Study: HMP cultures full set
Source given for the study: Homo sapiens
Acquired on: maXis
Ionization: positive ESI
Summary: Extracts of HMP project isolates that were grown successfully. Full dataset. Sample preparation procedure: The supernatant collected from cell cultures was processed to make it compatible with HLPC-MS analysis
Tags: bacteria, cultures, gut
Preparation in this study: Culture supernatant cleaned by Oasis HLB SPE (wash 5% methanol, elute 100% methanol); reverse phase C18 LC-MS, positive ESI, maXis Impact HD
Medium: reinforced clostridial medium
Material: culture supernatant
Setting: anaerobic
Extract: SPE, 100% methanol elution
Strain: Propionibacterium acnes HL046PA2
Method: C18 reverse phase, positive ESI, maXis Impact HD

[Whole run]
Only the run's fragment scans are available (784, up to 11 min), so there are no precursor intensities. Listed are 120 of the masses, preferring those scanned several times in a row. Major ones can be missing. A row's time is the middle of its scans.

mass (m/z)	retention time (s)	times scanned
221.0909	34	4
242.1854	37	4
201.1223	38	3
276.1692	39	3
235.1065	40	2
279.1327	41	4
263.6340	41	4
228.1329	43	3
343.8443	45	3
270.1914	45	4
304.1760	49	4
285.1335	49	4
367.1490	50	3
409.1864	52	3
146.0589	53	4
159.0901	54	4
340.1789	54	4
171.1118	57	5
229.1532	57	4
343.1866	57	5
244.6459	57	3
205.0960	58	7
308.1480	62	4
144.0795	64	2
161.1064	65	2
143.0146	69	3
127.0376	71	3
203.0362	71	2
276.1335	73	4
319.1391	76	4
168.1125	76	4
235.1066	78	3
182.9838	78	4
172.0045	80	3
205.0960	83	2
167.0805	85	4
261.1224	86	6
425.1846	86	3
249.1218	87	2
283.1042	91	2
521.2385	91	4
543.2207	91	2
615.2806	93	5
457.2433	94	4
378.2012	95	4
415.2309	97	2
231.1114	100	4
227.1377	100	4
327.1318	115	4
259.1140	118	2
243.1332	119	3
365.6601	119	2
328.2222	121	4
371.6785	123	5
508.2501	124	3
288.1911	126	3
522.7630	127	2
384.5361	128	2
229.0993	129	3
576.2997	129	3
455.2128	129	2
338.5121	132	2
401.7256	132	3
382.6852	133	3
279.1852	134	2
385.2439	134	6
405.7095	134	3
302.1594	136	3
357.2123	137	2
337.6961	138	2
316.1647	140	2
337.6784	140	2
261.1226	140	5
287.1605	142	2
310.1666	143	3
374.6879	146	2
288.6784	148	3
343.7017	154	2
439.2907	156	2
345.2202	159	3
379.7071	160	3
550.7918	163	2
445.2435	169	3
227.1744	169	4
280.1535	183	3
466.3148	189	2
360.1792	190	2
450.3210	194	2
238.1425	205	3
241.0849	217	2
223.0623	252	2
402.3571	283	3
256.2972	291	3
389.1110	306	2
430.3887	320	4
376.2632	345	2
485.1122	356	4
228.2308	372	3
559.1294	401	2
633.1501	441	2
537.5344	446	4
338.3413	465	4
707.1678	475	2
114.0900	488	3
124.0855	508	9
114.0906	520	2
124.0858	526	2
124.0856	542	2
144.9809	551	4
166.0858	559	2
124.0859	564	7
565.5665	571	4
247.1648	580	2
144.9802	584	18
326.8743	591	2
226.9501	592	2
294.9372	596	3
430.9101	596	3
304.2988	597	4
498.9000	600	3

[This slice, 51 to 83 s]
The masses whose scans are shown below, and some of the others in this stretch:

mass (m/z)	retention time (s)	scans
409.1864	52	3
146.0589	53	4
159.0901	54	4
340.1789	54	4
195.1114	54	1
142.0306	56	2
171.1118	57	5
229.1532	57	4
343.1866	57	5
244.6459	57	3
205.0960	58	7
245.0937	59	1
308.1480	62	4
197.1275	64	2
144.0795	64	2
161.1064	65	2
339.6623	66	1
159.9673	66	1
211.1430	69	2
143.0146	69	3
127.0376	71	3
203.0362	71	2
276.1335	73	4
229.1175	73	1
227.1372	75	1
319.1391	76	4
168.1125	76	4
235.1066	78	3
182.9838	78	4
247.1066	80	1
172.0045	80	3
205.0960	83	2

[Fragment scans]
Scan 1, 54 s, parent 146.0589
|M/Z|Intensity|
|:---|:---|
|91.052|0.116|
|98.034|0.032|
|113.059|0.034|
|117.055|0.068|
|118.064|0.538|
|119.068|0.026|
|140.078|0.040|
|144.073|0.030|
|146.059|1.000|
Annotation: Neutral losses: CO to 118.064. Tentative composition C9H8NO+. This scan alone may not settle the call. Estimated probability 0.89.

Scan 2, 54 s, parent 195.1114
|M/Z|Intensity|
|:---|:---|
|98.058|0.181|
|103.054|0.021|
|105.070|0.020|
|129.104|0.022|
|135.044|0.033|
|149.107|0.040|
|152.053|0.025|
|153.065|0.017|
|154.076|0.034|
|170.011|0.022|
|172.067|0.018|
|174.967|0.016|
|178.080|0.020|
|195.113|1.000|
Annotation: Neutral losses: CH2O2 to 149.107. Composition C10H15N2O2+; not identified further. This scan alone may not settle the call.

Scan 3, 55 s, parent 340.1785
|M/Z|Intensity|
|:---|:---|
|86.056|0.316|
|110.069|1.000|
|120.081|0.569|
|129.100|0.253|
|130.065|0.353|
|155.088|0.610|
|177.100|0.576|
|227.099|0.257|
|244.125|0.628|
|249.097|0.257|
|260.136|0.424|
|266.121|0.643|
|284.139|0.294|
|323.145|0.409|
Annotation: Tentative composition C18H22N5O2+. This scan alone may not settle the call. Some main peaks are unassigned, so the spectrum may be mixed.

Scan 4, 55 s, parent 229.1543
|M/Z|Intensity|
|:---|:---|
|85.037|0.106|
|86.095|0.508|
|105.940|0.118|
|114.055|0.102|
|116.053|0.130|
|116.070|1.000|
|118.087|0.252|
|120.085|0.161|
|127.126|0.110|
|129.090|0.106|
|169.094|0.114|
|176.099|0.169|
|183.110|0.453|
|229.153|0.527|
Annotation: C11H21N2O3+; most likely C11H20N2O3 as [M+H]+. No structure assigned. Estimated probability 0.91. Class: Carboxylic acids and derivatives.
Structure candidates for C11H20N2O3 [M+H]+, most likely first:
- 0.14 H-Ile-Pro-OH, CCC(C)C(N)C(=O)N1CCCC1C(=O)O
- 0.04 Leucylproline, CC(C)CC(N)C(=O)N1CCCC1C(=O)O
- 0.82 something else

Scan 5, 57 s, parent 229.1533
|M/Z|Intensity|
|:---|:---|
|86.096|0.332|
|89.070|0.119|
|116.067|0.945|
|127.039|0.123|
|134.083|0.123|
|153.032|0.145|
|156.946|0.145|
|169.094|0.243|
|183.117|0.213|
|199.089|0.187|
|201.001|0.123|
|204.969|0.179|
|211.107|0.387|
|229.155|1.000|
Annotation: Composition C11H21N2O3+; not identified further. This scan alone may not settle the call. Some main peaks are unassigned, so the spectrum may be mixed.

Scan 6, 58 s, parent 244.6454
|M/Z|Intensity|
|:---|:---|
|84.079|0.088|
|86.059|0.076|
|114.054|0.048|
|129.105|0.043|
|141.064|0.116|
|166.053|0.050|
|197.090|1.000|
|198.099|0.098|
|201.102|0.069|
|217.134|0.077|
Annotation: No confident formula. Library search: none.

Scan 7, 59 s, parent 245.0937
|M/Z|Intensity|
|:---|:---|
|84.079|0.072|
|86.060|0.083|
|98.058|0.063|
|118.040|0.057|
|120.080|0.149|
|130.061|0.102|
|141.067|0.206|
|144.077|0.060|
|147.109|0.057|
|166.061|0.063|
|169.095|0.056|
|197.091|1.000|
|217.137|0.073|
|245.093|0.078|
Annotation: Neutral losses: CH4S to 197.091. C10H17N2O3S+; most likely C10H16N2O3S as [M+H]+. No structure assigned. Estimated probability 0.86. Class: Carboxylic acids and derivatives. This scan alone may not settle the call.
Structure candidates for C10H16N2O3S [M+H]+, most likely first:
- 0.35 CSCCC1NC(=O)C2CC(O)CN2C1=O
- 0.05 CSCCC1N=C(O)C2CCC(O)N2C1=O (in silico)
- 0.03 CSCCC1NC(=O)C2C(O)CCN2C1=O (in silico)
- 0.57 something else

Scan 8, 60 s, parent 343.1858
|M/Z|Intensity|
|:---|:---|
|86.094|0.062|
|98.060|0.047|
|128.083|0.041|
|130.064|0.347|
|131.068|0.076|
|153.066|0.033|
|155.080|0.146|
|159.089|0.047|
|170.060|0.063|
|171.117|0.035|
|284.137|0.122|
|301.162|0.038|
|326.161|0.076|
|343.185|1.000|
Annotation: C17H23N6O2+; most likely C17H22N6O2 as [M+H]+. No structure assigned. This scan alone may not settle the call. Estimated probability 0.83.
Structure candidates for C17H22N6O2 [M+H]+, most likely first:
- 0.45 NC(N)=NCCCC1NC(=O)C(Cc2c[nH]c3ccccc23)NC1=O
- 0.55 something else

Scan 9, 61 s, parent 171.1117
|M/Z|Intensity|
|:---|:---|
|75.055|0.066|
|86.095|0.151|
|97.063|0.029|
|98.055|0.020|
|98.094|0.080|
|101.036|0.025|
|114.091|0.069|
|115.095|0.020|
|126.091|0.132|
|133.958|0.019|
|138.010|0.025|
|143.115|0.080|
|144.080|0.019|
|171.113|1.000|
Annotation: Neutral losses: CH3NO to 126.091. C8H15N2O2+; most likely C8H14N2O2 as [M+H]+. No structure assigned. Estimated probability 0.93. Class: Carboxylic acids and derivatives. This scan alone may not settle the call.
Structure candidates for C8H14N2O2 [M+H]+, most likely first:
- 0.21 CCC(C)C1NC(=O)CNC1=O
- 0.16 3-(2-methylpropyl)piperazine-2,5-dione, CC(C)CC1NC(=O)CNC1=O
- 0.07 3,3-diethylpiperazine-2,5-dione, CCC1(CC)NC(=O)CNC1=O
- 0.04 3-butylpiperazine-2,5-dione, CCCCC1NC(=O)CNC1=O
- 0.52 something else

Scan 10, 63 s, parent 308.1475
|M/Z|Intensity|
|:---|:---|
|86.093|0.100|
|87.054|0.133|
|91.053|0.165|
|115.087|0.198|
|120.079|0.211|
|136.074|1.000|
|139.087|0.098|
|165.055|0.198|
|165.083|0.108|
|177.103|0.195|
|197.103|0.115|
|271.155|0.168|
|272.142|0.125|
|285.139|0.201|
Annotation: C16H22NO5+; most likely C16H21NO5 as [M+H]+. No structure assigned. This scan alone may not settle the call. Estimated probability 0.75.
Structure candidates for C16H21NO5 [M+H]+, most likely first:
- 0.31 3-(4-hydroxyphenyl)-2-(3-oxoheptanoylamino)propanoic acid, CCCCC(=O)CC(=O)NC(Cc1ccc(O)cc1)C(=O)O
- 0.03 CC(=O)C(C(=O)NC(Cc1ccc(O)cc1)C(=O)O)C(C)C
- 0.66 something else

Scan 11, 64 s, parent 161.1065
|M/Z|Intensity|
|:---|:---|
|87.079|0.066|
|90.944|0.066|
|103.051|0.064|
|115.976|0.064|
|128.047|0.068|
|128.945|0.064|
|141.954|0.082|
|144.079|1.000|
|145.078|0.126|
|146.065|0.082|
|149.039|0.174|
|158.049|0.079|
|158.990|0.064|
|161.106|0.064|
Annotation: Neutral losses: NH3 to 144.079. C10H13N2+; most likely C10H12N2 as [M+H]+. No structure assigned.

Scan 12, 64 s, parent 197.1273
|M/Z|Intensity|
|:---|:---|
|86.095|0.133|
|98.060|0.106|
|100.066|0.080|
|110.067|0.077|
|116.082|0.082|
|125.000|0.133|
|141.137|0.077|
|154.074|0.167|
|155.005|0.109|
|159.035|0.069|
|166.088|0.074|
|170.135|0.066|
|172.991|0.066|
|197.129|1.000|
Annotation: Composition C10H17N2O2+; not identified further. This scan alone may not settle the call.

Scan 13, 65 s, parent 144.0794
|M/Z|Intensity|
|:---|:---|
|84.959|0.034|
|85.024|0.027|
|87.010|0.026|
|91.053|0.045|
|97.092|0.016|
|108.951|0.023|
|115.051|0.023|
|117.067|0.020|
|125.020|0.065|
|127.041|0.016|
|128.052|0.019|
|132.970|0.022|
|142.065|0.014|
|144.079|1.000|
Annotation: Elutes with scan 11, and together they fit one molecule, C10H12N2, as [M+H]+ there and [M+H-NH3]+ here. From this scan alone: Neutral losses: HCN to 117.067. Low-mass fragments fit 142.065 C10H8N+. No confident formula. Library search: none.

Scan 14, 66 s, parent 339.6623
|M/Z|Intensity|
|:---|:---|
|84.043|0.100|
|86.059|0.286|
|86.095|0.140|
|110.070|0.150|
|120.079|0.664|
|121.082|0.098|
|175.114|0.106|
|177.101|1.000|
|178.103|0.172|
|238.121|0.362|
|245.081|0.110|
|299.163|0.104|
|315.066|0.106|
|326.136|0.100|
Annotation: Low-mass fragments fit 86.095 C5H12N+, 86.059 C4H8NO+. No confident formula. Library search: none.

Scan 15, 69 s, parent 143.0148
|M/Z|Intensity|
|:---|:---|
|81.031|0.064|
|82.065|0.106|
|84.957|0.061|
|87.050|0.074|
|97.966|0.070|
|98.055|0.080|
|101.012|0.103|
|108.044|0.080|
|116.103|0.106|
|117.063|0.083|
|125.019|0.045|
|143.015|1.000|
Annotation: Tentative composition C6H7O2S+. This scan alone may not settle the call.

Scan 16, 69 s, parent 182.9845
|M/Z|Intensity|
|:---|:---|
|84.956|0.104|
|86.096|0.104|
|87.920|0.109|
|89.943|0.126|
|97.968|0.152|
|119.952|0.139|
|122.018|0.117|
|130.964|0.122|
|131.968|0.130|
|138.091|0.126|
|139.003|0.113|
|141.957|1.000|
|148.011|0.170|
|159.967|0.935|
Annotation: Reads as inorganic or metal-containing ion. This scan alone may not settle the call. Estimated probability 0.77.

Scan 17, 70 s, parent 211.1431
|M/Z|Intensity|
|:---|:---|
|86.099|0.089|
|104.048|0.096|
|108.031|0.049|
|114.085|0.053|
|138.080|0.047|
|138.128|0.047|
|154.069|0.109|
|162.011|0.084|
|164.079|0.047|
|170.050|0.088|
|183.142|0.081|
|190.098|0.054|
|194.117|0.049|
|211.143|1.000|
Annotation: Neutral losses: NH3 to 194.117. Composition C11H19N2O2+; not identified further. This scan alone may not settle the call.

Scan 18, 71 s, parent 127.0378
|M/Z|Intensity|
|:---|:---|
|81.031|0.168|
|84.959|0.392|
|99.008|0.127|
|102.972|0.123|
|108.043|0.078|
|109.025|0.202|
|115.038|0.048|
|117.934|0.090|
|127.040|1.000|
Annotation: Neutral losses: CH2O2 to 81.031. Tentative composition C6H7O3+. This scan alone may not settle the call.

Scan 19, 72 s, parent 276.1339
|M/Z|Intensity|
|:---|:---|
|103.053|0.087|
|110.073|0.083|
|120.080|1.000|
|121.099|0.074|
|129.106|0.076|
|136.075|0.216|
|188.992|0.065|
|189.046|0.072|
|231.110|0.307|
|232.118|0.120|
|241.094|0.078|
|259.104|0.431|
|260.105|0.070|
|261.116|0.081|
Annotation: C14H18N3O3+; most likely C14H17N3O3 as [M+H]+. No structure assigned. This scan alone may not settle the call. Estimated probability 0.75.

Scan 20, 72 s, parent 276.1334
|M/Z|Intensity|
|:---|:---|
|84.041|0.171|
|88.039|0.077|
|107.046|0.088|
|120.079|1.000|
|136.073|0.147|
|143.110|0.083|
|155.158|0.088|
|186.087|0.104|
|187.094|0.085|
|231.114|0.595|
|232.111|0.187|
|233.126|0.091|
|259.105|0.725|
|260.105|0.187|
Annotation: Composition C14H18N3O3+; not identified further. This scan alone may not settle the call.

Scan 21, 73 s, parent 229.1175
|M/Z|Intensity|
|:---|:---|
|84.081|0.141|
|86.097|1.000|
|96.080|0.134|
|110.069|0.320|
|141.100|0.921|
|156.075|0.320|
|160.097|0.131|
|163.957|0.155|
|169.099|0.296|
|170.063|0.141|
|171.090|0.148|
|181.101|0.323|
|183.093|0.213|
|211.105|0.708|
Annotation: Composition C10H17N2O4+; not identified further. This scan alone may not settle the call.

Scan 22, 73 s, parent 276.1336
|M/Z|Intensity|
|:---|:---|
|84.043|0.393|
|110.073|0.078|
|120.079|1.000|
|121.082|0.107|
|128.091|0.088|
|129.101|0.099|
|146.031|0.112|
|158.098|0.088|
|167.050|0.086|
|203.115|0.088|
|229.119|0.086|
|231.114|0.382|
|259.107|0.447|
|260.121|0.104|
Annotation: Neutral losses: NH3 to 259.107. Tentative composition C14H18N3O3+. Estimated probability 0.62. Class: Carboxylic acids and derivatives.

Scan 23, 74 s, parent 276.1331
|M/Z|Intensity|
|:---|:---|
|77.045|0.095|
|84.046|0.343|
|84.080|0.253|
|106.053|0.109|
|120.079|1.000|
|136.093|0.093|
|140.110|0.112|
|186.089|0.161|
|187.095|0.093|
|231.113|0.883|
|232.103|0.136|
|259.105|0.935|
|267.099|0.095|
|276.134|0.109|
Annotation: Neutral losses: NH3 to 259.105. C14H18N3O3+; most likely C14H17N3O3 as [M+H]+. No structure assigned. This scan alone may not settle the call. Estimated probability 0.86.

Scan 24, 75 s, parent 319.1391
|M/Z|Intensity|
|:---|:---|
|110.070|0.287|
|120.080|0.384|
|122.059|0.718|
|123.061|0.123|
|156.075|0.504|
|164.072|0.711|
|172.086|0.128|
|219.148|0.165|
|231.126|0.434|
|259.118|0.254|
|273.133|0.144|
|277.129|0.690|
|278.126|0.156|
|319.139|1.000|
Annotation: Neutral losses: C2H2O to 277.129, CH2O2 to 273.133, C2H4O2 to 259.118. C15H19N4O4+; most likely C15H18N4O4 as [M+H]+. No structure assigned. Estimated probability 0.86. Class: Carboxylic acids and derivatives.
Structure candidates for C15H18N4O4 [M+H]+, most likely first:
- 0.17 CC(=O)c1cccn1CCC(=O)NC(Cc1cnc[nH]1)C(=O)O (in silico)
- 0.83 something else

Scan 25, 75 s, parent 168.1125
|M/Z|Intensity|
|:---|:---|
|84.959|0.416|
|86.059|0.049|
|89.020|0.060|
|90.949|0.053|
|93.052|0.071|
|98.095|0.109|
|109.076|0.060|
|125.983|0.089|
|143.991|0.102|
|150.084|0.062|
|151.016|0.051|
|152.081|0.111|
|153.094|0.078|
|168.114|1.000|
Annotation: Tentative composition C8H14N3O+. This scan alone may not settle the call.

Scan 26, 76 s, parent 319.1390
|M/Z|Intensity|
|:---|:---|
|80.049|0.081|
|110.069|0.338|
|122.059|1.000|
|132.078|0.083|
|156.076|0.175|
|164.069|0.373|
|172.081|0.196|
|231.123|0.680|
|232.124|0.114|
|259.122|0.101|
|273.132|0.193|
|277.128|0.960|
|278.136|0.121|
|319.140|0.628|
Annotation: Neutral losses: C2H2O to 277.128, CH2O2 to 273.132. C15H19N4O4+; most likely C15H18N4O4 as [M+H]+. No structure assigned. Estimated probability 0.87. Class: Carboxylic acids and derivatives.
Structure candidates for C15H18N4O4 [M+H]+, most likely first:
- 0.17 CC(=O)c1cccn1CCC(=O)NC(Cc1cnc[nH]1)C(=O)O (in silico)
- 0.83 something else

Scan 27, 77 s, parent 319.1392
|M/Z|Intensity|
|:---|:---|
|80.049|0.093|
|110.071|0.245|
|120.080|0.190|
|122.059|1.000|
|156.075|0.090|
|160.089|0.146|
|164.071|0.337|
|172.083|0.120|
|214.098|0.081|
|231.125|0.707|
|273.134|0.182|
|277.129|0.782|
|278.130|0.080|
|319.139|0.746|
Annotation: Neutral losses: C2H2O to 277.129, CH2O2 to 273.134. C15H19N4O4+; most likely C15H18N4O4 as [M+H]+. No structure assigned. Estimated probability 0.88. Class: Carboxylic acids and derivatives.
Structure candidates for C15H18N4O4 [M+H]+, most likely first:
- 0.17 CC(=O)c1cccn1CCC(=O)NC(Cc1cnc[nH]1)C(=O)O (in silico)
- 0.83 something else

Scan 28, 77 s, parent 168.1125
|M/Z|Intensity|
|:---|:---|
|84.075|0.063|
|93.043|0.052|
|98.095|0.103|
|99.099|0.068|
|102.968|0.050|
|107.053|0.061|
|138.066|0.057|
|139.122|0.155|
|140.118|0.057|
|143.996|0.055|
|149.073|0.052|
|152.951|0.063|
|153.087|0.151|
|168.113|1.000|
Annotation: Neutral losses: CO to 140.118. Composition C8H14N3O+; not identified further. This scan alone may not settle the call.

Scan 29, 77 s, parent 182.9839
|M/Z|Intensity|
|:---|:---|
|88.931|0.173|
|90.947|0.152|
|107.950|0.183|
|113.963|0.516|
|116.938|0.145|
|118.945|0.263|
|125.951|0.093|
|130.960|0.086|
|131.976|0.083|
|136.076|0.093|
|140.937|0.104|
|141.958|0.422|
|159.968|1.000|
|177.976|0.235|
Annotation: Reads as inorganic or metal-containing ion. Estimated probability 0.80.

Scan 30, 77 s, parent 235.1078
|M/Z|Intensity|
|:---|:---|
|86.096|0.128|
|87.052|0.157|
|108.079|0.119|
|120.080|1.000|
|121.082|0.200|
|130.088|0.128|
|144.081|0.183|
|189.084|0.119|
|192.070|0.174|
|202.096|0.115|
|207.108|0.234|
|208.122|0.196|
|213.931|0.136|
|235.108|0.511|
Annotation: C12H15N2O3+; most likely C12H14N2O3 as [M+H]+. No structure assigned.

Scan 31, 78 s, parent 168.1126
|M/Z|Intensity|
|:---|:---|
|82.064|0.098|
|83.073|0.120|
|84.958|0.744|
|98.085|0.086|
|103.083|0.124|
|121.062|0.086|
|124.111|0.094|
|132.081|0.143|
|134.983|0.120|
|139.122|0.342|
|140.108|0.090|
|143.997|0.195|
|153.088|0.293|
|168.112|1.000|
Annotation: Tentative composition C8H14N3O+. This scan alone may not settle the call. Some main peaks are unassigned, so the spectrum may be mixed.

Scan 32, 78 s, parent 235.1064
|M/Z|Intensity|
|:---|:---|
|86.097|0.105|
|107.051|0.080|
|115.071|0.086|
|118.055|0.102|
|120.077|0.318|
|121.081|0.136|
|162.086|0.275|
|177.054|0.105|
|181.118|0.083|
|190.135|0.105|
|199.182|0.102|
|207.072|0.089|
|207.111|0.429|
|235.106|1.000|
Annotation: Neutral losses: CO to 207.111. Composition C12H15N2O3+; not identified further. This scan alone may not settle the call.

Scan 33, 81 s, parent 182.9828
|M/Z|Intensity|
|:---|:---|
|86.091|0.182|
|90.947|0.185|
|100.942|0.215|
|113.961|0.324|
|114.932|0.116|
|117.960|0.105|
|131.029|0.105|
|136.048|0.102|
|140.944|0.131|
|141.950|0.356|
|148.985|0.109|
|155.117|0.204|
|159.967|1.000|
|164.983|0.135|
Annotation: Reads as inorganic or metal-containing ion. This scan alone may not settle the call. Estimated probability 0.75.

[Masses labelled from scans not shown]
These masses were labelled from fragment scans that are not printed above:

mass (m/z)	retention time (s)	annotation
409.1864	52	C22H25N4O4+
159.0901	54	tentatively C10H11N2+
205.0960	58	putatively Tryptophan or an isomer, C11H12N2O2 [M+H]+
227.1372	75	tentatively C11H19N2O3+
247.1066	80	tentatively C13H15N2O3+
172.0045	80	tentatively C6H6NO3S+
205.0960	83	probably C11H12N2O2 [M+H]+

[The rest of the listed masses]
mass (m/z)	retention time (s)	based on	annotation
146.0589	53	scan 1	tentatively C9H8NO+
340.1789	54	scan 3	tentatively C18H22N5O2+ (the spectrum may be mixed)
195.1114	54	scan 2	probably C10H15N2O2+
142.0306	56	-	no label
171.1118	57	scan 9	probably C8H14N2O2 [M+H]+
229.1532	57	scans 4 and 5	probably C11H20N2O3 [M+H]+
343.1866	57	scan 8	probably C17H22N6O2 [M+H]+
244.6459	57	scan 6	no label
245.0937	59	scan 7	probably C10H16N2O3S [M+H]+
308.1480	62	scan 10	probably C16H21NO5 [M+H]+
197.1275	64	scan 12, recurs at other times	probably C10H17N2O2+ (perhaps background, or a peak's tail)
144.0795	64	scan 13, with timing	probably [M+H-NH3]+ of the molecule that gives 161.1064 (C10H12N2)
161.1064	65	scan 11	probably C10H12N2 [M+H]+
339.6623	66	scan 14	no label
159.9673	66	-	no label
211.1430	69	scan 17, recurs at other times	probably C11H19N2O2+ (perhaps background, or a peak's tail)
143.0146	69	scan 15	tentatively C6H7O2S+
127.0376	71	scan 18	tentatively C6H7O3+
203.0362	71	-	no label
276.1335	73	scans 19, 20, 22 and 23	probably C14H17N3O3 [M+H]+
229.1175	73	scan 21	probably C10H17N2O4+
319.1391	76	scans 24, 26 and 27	probably C15H18N4O4 [M+H]+
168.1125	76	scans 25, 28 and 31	tentatively C8H14N3O+
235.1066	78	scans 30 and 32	probably C12H14N2O3 [M+H]+
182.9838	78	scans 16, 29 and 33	probably an inorganic or metal-containing ion

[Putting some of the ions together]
- At 65 s, 2 masses probably come from one molecule, C10H12N2: 161.1064 [M+H]+ and 144.0795 [M+H-NH3]+.